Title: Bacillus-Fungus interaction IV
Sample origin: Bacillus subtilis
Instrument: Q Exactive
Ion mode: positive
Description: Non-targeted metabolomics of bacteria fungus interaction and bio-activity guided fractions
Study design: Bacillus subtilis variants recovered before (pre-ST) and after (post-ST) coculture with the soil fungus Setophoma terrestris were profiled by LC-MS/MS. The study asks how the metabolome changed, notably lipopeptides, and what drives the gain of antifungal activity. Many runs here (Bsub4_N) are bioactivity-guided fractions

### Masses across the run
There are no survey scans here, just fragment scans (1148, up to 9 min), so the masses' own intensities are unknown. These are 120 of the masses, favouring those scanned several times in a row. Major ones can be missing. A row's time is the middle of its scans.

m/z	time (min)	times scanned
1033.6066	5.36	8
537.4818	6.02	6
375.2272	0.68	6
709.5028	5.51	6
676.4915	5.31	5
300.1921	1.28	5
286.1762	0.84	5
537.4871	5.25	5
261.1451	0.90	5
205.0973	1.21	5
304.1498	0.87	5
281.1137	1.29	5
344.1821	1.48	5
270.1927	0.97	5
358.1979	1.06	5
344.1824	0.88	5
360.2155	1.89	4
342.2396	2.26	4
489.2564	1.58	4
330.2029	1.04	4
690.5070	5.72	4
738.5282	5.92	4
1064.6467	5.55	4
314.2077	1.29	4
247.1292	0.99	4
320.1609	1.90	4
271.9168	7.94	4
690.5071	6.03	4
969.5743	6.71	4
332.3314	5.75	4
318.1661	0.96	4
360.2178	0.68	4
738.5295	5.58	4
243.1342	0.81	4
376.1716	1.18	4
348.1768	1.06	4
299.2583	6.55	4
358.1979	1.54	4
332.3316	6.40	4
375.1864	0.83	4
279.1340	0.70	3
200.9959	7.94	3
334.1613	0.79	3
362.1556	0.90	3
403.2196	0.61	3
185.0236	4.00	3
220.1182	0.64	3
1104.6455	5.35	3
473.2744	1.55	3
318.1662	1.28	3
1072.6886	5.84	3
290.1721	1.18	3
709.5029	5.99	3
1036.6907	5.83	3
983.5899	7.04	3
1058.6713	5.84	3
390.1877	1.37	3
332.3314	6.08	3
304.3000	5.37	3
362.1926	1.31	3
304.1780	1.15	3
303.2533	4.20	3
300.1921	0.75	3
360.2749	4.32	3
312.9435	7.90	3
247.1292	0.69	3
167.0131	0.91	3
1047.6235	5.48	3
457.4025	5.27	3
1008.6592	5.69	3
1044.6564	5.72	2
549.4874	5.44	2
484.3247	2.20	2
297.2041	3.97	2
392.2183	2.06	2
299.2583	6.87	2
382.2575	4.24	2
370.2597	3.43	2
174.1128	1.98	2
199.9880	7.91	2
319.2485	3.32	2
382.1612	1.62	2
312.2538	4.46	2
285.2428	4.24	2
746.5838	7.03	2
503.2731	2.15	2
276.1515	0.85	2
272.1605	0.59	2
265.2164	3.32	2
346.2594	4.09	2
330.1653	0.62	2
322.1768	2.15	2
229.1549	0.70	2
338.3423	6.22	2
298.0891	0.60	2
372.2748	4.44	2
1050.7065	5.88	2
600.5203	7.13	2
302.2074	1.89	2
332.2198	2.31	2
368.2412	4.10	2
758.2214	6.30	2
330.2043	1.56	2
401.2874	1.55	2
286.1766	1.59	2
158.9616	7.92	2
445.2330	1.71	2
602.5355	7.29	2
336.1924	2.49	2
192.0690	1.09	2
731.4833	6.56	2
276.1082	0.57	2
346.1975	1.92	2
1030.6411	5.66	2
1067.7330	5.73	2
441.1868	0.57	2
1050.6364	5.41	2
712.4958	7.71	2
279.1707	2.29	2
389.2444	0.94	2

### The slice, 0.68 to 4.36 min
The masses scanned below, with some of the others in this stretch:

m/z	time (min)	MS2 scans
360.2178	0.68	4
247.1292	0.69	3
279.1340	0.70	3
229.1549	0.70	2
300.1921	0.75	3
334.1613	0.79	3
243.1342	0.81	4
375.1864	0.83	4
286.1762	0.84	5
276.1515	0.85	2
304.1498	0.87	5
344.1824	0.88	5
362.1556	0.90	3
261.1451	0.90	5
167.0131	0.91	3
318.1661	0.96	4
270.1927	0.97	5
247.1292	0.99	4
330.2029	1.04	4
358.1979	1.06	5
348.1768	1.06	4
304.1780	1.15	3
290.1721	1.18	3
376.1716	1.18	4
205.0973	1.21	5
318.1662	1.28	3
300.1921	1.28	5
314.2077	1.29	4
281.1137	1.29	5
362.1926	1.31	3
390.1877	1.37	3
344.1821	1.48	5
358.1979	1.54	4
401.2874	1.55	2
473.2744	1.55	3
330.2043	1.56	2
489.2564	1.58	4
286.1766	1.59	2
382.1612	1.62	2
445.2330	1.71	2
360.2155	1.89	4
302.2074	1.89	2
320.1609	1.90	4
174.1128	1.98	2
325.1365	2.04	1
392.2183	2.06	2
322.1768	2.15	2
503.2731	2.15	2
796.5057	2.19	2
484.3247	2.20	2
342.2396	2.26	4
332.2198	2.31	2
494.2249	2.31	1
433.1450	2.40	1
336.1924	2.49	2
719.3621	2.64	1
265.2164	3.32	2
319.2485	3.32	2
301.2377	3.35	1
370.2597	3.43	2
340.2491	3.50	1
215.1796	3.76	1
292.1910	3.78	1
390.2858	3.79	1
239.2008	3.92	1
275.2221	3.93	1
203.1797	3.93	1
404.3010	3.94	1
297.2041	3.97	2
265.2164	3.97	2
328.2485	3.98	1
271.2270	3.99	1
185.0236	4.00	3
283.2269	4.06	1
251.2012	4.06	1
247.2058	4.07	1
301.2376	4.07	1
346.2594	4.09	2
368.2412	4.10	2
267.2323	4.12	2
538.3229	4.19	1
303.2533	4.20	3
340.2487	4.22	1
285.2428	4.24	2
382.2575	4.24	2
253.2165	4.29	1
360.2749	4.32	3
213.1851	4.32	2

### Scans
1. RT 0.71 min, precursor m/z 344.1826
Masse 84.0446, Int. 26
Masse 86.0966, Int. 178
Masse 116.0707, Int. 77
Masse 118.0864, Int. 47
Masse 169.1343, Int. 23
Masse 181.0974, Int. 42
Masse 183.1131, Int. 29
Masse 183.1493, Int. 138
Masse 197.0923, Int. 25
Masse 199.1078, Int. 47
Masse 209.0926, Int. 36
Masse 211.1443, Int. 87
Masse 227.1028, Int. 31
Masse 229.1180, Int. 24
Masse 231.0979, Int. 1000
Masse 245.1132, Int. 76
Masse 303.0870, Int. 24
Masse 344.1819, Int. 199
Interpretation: [M+H]+ of C15H25N3O6; a weak lead is Ile-Pro-Asp, CCC(C)C(N)C(=O)N1CCCC1C(=O)NC(CC(=O)O)C(=O)O or something close to it. Confidence 0.52.
Structure candidates for C15H25N3O6 [M+H]+, most likely first:
- Ile-Pro-Asp, CCC(C)C(N)C(=O)N1CCCC1C(=O)NC(CC(=O)O)C(=O)O (0.16)
- Leu-Pro-Asp, CC(C)CC(N)C(=O)N1CCCC1C(=O)NC(CC(=O)O)C(=O)O (0.14)
- none of these (0.70)

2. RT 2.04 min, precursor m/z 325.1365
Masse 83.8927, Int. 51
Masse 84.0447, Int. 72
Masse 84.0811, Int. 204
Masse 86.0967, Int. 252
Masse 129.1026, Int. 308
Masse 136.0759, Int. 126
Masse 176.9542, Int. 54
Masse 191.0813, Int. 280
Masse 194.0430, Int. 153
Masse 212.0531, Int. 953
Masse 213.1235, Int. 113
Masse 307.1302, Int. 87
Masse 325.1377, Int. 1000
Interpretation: Likely formula C13H22N2O6 ([M+Na]+, ion C13H22N2NaO6+). Confidence 0.85. Class: Carboxylic acids and derivatives. A better scan would help confirm this.

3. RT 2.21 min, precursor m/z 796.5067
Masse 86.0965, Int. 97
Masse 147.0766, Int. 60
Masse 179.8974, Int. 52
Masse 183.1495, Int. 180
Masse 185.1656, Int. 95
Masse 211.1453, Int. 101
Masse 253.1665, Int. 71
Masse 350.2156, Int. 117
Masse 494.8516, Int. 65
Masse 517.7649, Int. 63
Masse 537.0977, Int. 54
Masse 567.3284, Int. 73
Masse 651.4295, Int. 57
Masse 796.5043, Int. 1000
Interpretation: Likely formula C36H65N11O9 ([M+H]+, ion C36H66N11O9+). Confidence 0.80. Class: Polypeptides. A better scan would help confirm this.

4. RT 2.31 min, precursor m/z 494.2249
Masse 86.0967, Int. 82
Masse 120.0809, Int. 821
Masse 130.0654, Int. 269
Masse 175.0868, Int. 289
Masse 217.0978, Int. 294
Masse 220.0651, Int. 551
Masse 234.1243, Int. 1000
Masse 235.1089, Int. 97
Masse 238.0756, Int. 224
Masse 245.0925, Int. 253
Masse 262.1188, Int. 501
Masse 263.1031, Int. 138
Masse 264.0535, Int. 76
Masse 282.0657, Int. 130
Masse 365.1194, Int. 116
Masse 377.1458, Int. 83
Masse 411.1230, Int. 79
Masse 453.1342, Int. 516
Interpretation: Tentative composition C22H32N5O8+. Confidence 0.56.

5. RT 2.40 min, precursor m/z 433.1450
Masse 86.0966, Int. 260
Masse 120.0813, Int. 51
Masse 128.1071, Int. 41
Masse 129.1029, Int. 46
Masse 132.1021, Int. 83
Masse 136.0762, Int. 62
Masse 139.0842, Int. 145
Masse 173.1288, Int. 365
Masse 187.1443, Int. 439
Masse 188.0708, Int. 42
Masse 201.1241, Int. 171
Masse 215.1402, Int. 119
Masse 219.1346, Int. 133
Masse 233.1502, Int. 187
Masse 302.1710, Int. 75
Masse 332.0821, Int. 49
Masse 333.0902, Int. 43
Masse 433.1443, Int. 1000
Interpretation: Small ions: 173.1288 C8H17N2O2+, 136.0762 C8H10NO+, 132.1021 C6H14NO2+, 120.0813 C8H10N+, 86.0966 C5H12N+. Possible markers: 86.0966 (leucine or isoleucine immonium).

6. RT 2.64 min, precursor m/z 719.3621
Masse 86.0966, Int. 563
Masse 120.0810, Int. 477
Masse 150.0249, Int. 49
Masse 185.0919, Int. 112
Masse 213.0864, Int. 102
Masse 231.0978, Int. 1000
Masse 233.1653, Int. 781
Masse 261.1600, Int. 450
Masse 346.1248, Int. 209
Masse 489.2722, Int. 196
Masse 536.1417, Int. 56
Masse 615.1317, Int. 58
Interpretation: Small ions: 120.0810 C8H10N+, 86.0966 C5H12N+. Possible markers: 120.0810 (phenylalanine immonium), 86.0966 (leucine or isoleucine immonium).

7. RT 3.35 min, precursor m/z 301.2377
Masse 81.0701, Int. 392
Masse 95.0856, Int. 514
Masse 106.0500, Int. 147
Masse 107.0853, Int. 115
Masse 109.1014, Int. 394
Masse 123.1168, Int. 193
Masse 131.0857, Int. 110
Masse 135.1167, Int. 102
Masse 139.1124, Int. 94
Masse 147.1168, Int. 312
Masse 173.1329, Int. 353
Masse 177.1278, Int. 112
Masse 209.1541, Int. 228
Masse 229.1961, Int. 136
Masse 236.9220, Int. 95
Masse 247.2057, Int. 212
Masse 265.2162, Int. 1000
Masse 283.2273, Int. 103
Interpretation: Likely formula C17H32O4 ([M+H]+, ion C17H33O4+). Confidence 0.78.

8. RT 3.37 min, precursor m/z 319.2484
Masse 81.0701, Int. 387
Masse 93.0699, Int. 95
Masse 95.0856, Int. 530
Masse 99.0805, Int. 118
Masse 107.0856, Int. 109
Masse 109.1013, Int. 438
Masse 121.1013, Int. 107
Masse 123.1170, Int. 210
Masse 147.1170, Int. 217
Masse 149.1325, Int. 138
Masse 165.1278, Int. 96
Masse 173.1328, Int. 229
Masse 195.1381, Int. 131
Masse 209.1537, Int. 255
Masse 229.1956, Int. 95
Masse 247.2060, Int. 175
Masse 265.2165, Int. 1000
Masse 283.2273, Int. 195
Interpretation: Likely formula C17H34O5 ([M+H]+, ion C17H35O5+). Confidence 0.97. Class: Fatty Acyls.

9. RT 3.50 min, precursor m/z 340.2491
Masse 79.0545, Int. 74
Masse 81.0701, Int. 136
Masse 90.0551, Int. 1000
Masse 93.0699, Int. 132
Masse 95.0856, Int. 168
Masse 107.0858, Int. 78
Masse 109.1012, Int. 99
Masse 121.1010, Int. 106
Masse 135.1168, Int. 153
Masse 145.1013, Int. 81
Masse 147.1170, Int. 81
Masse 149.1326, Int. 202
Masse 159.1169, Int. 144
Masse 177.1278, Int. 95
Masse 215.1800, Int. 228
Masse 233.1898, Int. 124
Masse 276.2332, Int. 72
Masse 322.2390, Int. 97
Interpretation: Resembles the [M+H]+ spectrum of FA 16:2 amide of alanine (m/z 324.2533); the precursor differs by +O. So [M+H]+ of C19H33NO4. The link is tentative.

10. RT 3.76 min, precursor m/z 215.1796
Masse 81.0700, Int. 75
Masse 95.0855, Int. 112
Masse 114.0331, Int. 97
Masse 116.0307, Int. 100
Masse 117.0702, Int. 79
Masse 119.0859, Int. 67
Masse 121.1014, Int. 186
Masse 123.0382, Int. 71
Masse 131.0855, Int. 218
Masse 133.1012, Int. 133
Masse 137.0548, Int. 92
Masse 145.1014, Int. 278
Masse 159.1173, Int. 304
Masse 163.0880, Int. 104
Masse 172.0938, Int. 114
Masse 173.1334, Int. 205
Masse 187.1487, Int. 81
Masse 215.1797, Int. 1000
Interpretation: The ion is C16H23+. Confidence 1.00.

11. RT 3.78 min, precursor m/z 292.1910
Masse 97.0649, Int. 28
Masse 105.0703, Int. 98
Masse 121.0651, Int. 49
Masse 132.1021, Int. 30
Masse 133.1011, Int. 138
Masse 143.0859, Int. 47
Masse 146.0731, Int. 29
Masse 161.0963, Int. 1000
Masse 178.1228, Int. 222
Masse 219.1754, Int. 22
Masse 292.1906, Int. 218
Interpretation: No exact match. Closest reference: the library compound, CCC(=O)NC1CCc2cccc(OC)c2C1 ([M+H]+ 234.1489), shifted by +58.0419 (+C3H6O). So [M+H]+ of C17H25NO3. The scaffold is a hypothesis.

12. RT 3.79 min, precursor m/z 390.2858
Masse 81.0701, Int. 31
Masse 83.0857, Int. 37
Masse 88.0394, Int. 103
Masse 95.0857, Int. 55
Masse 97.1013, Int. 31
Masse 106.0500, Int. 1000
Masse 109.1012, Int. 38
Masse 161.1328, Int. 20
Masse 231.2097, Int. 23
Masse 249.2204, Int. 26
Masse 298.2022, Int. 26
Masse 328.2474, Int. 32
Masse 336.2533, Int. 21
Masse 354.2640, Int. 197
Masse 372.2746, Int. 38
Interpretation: Likely formula C20H39NO6 ([M+H]+, ion C20H40NO6+). Confidence 0.99.

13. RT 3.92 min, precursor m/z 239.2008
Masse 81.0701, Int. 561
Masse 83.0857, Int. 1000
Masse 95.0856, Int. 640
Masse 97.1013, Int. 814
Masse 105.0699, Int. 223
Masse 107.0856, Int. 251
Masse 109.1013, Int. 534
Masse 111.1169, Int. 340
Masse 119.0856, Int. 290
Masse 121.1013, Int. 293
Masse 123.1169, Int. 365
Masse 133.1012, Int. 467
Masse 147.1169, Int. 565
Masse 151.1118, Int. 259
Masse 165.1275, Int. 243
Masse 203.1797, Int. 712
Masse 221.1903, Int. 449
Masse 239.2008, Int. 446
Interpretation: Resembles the [M+H]+ spectrum of FA 18:2 (m/z 281.2475); the precursor differs by -C3H6. Formula C15H26O2, [M+H]+. Likely change: C3H6 fewer (shorter chain). The formula is firmer than the structure.

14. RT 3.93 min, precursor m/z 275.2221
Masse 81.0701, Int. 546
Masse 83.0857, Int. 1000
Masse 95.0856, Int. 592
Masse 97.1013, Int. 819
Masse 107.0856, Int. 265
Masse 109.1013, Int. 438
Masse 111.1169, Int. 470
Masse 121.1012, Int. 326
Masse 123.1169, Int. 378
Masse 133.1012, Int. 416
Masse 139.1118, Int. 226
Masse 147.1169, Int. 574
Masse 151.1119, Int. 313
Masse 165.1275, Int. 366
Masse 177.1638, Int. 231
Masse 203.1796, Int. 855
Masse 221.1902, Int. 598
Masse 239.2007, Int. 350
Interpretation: Likely formula C15H30O4 ([M+H]+, ion C15H31O4+). Confidence 0.99.

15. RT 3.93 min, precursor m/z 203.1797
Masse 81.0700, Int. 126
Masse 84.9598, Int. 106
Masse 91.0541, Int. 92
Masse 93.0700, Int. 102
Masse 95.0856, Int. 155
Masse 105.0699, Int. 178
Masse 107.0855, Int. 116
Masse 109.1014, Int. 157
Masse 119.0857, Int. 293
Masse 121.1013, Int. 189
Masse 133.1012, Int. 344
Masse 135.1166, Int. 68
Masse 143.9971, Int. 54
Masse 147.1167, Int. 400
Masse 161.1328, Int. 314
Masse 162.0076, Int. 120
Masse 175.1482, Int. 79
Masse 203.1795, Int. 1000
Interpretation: Elutes with scan 13, and the two masses fit one molecule, C15H26O2, as [M+H]+ there and [M+H-2H2O]+ here. The ion is then C15H23+.

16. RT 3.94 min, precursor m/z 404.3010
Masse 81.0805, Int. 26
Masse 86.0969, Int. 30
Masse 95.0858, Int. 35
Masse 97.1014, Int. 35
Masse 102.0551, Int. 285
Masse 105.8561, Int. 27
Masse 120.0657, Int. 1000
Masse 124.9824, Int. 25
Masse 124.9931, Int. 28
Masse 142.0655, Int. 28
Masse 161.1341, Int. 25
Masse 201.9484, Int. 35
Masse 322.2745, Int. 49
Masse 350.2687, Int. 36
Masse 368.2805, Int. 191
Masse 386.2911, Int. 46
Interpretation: Likely formula C21H41NO6 ([M+H]+, ion C21H42NO6+). Confidence 0.86.

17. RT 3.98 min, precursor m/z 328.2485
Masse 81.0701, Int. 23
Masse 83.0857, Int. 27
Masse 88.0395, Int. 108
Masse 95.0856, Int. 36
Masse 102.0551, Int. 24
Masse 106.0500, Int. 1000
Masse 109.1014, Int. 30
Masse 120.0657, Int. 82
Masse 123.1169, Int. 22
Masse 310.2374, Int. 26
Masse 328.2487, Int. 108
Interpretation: Likely formula C18H33NO4 ([M+H]+, ion C18H34NO4+). Confidence 0.96. Class: Carboxylic acids and derivatives.

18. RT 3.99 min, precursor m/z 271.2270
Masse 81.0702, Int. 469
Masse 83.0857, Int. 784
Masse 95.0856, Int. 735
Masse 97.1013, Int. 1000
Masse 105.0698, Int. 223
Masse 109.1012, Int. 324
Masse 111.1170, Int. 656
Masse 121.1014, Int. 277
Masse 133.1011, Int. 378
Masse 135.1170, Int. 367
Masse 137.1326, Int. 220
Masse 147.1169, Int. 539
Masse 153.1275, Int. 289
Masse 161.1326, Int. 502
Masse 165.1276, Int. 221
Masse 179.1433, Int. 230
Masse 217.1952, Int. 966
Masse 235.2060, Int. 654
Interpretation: Level 3: related to the [M+H]+ ion of 12-Hydroxy lauric acid, O=C(O)CCCCCCCCCCCO, with +C4H6 (+54.0470 Da). So [M+H]+ of C16H30O3. The scaffold is a hypothesis.

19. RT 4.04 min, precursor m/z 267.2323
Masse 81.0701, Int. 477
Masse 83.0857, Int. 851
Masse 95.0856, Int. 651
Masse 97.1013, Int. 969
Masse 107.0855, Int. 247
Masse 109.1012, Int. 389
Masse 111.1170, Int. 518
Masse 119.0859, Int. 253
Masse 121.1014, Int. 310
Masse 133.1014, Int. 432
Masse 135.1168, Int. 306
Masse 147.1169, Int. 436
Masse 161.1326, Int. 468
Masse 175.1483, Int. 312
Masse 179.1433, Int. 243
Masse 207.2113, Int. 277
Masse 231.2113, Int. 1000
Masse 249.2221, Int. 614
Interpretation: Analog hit: FA 18:2 | [M+H]+ | delta -14.0157 | -CH2. So [M+H]+ of C17H30O2. Reads as one CH2 fewer (demethylated form or lower homolog).

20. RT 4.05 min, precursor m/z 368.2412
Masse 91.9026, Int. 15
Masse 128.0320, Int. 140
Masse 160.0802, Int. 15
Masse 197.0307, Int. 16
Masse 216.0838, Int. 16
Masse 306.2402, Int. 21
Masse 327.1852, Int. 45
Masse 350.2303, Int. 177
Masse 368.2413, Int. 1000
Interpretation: Likely formula C18H35NO5 ([M+Na]+, ion C18H35NNaO5+). Confidence 0.97.
Structure candidates for C18H35NO5 [M+Na]+, most likely first:
- CCCCCCCCCCCCC(O)CC(=O)NC(CO)C(=O)O (in silico) (0.05)
- none of these (0.95)

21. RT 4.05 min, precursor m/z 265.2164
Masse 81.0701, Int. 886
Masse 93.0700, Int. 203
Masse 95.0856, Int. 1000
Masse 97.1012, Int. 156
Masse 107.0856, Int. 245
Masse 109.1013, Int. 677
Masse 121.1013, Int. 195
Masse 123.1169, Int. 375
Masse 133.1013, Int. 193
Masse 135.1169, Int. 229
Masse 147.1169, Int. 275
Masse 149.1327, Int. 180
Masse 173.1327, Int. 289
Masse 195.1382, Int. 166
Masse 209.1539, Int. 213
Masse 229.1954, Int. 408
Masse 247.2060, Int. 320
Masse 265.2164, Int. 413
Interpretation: The ion is C17H29O2+. Confidence 1.00. Class: Fatty Acyls.

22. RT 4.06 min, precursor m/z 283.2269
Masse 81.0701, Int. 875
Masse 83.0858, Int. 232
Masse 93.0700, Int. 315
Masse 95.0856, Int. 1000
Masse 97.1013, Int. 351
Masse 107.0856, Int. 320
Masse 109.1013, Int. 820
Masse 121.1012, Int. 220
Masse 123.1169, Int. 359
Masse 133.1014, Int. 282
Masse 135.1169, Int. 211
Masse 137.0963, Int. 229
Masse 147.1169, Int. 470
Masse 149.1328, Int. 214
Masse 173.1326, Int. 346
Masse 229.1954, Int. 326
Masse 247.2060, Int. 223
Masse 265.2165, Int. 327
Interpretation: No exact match. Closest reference: FA 18:2;O3 ([M+H-H2O]+ 311.2217), shifted by -27.9949 (-CO). Ion formula C17H31O3+. The link is tentative.

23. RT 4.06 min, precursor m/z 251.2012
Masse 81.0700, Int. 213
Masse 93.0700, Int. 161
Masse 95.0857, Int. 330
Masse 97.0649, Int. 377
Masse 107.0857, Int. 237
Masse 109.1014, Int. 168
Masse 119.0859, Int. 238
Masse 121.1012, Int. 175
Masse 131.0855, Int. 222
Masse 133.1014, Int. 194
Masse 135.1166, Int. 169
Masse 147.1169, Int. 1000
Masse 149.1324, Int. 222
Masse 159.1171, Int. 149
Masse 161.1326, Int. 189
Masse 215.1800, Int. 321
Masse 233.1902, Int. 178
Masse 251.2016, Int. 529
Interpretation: The ion is C16H27O2+. Confidence 1.00.

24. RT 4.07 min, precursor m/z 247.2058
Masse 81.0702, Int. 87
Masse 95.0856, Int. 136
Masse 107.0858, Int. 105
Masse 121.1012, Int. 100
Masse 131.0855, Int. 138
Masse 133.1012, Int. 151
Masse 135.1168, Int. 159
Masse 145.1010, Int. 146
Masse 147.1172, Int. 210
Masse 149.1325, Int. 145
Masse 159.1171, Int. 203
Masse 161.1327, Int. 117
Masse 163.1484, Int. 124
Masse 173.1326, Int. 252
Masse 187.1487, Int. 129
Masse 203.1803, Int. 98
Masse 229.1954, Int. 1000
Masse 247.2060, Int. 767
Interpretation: The ion is C17H27O+. Confidence 1.00.

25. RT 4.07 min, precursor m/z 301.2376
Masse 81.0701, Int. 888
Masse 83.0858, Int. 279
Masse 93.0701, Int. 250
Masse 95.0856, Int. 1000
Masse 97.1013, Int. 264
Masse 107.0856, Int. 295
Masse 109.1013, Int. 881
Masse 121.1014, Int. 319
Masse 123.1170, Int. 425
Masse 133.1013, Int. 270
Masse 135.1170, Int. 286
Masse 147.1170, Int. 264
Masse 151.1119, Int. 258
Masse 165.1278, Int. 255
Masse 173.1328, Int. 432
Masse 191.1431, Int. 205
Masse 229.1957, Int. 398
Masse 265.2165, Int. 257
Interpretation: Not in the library, but it fragments like 8-hydroxy-8-(3-octyloxiran-2-yl)octanoic acid (CCCCCCCCC1OC1C(O)CCCCCCC(=O)O) offset by -14.0157 = -CH2. Ion C17H33O4+, neutral C17H32O4. The link is tentative.

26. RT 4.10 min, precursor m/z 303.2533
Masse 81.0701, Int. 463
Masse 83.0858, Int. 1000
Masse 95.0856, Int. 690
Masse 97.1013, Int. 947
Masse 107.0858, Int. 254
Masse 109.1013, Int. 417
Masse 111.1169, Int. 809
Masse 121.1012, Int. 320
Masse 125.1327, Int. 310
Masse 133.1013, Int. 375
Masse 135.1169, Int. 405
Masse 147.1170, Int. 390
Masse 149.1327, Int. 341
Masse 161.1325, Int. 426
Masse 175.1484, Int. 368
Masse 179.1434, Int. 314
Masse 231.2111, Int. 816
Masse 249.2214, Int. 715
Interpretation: Likely formula C17H34O4 ([M+H]+, ion C17H35O4+). Confidence 0.99.

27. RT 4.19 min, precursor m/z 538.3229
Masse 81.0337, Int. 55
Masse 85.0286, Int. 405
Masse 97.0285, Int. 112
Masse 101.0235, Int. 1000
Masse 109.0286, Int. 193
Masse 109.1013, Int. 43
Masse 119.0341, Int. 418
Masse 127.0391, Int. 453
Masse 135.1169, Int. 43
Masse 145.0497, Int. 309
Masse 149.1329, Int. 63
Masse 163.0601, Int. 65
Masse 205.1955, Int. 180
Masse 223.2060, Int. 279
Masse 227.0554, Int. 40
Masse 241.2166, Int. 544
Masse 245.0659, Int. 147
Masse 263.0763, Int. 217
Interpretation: Likely formula C25H44O11 ([M+NH4]+, ion C25H48NO11+). Confidence 0.99.

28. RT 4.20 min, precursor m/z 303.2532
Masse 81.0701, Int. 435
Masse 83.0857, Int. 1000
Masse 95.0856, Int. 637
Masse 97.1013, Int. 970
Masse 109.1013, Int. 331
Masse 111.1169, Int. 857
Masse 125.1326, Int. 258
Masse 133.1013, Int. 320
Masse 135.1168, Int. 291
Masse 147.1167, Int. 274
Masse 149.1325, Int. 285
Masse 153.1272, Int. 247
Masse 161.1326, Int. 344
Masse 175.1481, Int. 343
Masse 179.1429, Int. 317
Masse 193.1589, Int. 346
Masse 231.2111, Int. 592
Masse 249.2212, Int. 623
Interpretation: Likely formula C17H34O4 ([M+H]+, ion C17H35O4+). Confidence 0.99.

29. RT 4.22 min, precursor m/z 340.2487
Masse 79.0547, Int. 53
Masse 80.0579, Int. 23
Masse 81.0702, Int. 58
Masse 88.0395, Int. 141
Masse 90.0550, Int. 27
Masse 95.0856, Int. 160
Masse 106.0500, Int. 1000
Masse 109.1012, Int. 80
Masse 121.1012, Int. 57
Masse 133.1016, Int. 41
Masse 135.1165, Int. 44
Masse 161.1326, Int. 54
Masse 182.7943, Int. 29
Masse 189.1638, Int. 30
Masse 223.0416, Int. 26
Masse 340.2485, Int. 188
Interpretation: The ion is C19H34NO4+. Confidence 1.00. Class: Carboxylic acids and derivatives.

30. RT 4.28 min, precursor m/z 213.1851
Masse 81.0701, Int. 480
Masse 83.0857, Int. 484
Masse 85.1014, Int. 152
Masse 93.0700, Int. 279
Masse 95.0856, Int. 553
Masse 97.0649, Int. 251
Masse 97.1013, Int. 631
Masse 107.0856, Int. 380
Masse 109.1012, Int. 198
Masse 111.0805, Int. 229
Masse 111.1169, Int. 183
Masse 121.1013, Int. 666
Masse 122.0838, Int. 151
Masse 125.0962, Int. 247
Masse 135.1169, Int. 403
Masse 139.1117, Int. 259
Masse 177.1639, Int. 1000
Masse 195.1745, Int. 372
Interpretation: delta-Tridecalactone, C13H24O2, [M+H]+, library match (level 2). SMILES CCCCCCCCC1CCCC(=O)O1. Compound class: Organoheterocyclic compounds > Lactones.

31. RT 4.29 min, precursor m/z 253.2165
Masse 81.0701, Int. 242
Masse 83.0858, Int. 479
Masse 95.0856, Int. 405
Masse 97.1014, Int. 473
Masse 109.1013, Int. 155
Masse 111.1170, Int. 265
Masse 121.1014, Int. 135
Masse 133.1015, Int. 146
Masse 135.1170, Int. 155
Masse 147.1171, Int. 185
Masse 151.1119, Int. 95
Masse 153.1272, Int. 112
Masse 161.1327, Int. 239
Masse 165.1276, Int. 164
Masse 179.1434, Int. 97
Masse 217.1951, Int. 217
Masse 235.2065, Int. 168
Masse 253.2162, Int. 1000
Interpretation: The ion is C16H29O2+. Confidence 1.00. Class: Fatty Acyls.

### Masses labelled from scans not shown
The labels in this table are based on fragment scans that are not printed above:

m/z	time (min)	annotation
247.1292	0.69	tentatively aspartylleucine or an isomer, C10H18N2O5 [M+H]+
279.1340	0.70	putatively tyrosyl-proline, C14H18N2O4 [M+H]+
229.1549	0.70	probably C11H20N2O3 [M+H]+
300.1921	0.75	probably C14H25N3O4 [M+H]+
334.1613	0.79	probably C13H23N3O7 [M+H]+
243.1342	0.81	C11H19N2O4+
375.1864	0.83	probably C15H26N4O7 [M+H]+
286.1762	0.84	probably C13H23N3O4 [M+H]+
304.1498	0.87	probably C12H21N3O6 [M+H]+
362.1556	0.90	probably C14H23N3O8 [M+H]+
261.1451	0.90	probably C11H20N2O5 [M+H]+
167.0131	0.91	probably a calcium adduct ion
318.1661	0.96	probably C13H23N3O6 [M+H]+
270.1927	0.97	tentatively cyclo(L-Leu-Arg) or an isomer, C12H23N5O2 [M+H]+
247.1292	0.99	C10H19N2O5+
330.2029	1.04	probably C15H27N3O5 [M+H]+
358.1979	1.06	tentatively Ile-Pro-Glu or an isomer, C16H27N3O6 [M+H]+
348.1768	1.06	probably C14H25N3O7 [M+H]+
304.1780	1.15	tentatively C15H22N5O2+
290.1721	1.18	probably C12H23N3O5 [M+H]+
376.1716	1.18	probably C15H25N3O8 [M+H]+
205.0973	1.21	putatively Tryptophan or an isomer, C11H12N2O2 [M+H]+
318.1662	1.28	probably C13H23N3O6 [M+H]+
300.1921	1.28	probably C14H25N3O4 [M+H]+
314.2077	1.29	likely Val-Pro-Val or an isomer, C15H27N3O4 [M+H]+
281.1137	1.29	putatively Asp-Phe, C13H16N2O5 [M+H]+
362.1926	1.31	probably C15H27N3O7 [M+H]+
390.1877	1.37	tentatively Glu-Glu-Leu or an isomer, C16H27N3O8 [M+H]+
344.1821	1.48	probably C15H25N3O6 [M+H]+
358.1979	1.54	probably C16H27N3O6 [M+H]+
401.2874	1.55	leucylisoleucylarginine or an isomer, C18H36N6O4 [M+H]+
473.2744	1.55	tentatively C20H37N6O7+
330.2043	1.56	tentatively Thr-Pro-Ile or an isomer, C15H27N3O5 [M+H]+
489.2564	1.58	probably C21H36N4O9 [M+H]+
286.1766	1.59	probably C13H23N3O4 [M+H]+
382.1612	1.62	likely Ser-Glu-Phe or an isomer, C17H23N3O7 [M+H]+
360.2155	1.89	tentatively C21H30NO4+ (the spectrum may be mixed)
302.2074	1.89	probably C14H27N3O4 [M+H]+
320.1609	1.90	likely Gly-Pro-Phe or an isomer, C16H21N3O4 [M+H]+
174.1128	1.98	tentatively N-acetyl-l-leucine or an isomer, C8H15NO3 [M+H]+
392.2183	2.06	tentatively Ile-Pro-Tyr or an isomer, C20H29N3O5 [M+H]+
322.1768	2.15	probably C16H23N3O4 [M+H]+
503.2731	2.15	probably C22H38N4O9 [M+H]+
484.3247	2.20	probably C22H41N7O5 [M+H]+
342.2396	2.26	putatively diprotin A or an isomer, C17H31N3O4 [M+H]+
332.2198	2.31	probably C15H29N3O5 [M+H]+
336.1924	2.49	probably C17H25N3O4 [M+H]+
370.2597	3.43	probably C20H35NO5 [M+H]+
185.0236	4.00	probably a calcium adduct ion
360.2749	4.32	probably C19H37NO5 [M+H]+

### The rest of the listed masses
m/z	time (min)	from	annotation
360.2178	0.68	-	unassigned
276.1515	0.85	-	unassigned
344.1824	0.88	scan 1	tentatively Ile-Pro-Asp or an isomer, C15H25N3O6 [M+H]+
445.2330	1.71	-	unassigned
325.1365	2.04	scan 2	probably C13H22N2O6 [M+Na]+
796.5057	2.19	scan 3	probably C36H65N11O9 [M+H]+
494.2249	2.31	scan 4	tentatively C22H32N5O8+
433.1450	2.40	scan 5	unassigned
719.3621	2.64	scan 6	unassigned
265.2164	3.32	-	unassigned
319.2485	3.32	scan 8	probably C17H34O5 [M+H]+
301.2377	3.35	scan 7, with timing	probably [M+H-H2O]+ of the molecule that gives 319.2485 (C17H34O5)
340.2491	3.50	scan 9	probably C19H33NO4 [M+H]+
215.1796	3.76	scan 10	C16H23+
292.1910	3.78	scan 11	probably C17H25NO3 [M+H]+
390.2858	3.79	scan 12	probably C20H39NO6 [M+H]+
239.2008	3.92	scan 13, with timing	probably [M+H-2H2O]+ of the molecule that gives 275.2221 (C15H30O4)
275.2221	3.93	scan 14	probably C15H30O4 [M+H]+
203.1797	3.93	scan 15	C15H23+
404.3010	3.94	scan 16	probably C21H41NO6 [M+H]+
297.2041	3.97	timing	probably [M+Na]+ of the molecule that gives 275.2221 (C15H30O4)
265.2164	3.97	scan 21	C17H29O2+
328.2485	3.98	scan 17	probably C18H33NO4 [M+H]+
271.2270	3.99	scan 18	probably C16H30O3 [M+H]+
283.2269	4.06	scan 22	C17H31O3+
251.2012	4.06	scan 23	C16H27O2+
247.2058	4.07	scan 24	C17H27O+
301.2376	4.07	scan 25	C17H33O4+
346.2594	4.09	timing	probably [M+H]+ of the molecule that gives 368.2412 (C18H35NO5)
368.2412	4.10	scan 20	probably C18H35NO5 [M+Na]+
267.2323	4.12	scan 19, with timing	probably [M+H-2H2O]+ of the molecule that gives 303.2533 (C17H34O4)
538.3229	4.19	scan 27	probably C25H44O11 [M+NH4]+
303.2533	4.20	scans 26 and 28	probably C17H34O4 [M+H]+
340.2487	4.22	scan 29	C19H34NO4+
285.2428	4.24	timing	probably [M+H-H2O]+ of the molecule that gives 303.2533 (C17H34O4)
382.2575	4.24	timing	probably [M+Na]+ of the molecule that gives 360.2749 (C19H37NO5)
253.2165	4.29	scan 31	C16H29O2+
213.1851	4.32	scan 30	putatively delta-Tridecalactone, C13H24O2 [M+H]+

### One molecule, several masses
- At 3.32 min, 2 masses probably come from one molecule, C17H34O5: 319.2485 [M+H]+ and 301.2377 [M+H-H2O]+.
- At 3.93 min, 3 masses probably come from one molecule, C15H30O4: 275.2221 [M+H]+, 297.2041 [M+Na]+ and 239.2008 [M+H-2H2O]+.
- At 4.10 min, 2 masses probably come from one molecule, C18H35NO5: 368.2412 [M+Na]+ and 346.2594 [M+H]+.
- At 4.20 min, 3 masses probably come from one molecule, C17H34O4: 303.2533 [M+H]+, 285.2428 [M+H-H2O]+ and 267.2323 [M+H-2H2O]+.
- At 4.32 min, 2 masses probably come from one molecule, C19H37NO5: 360.2749 [M+H]+ and 382.2575 [M+Na]+.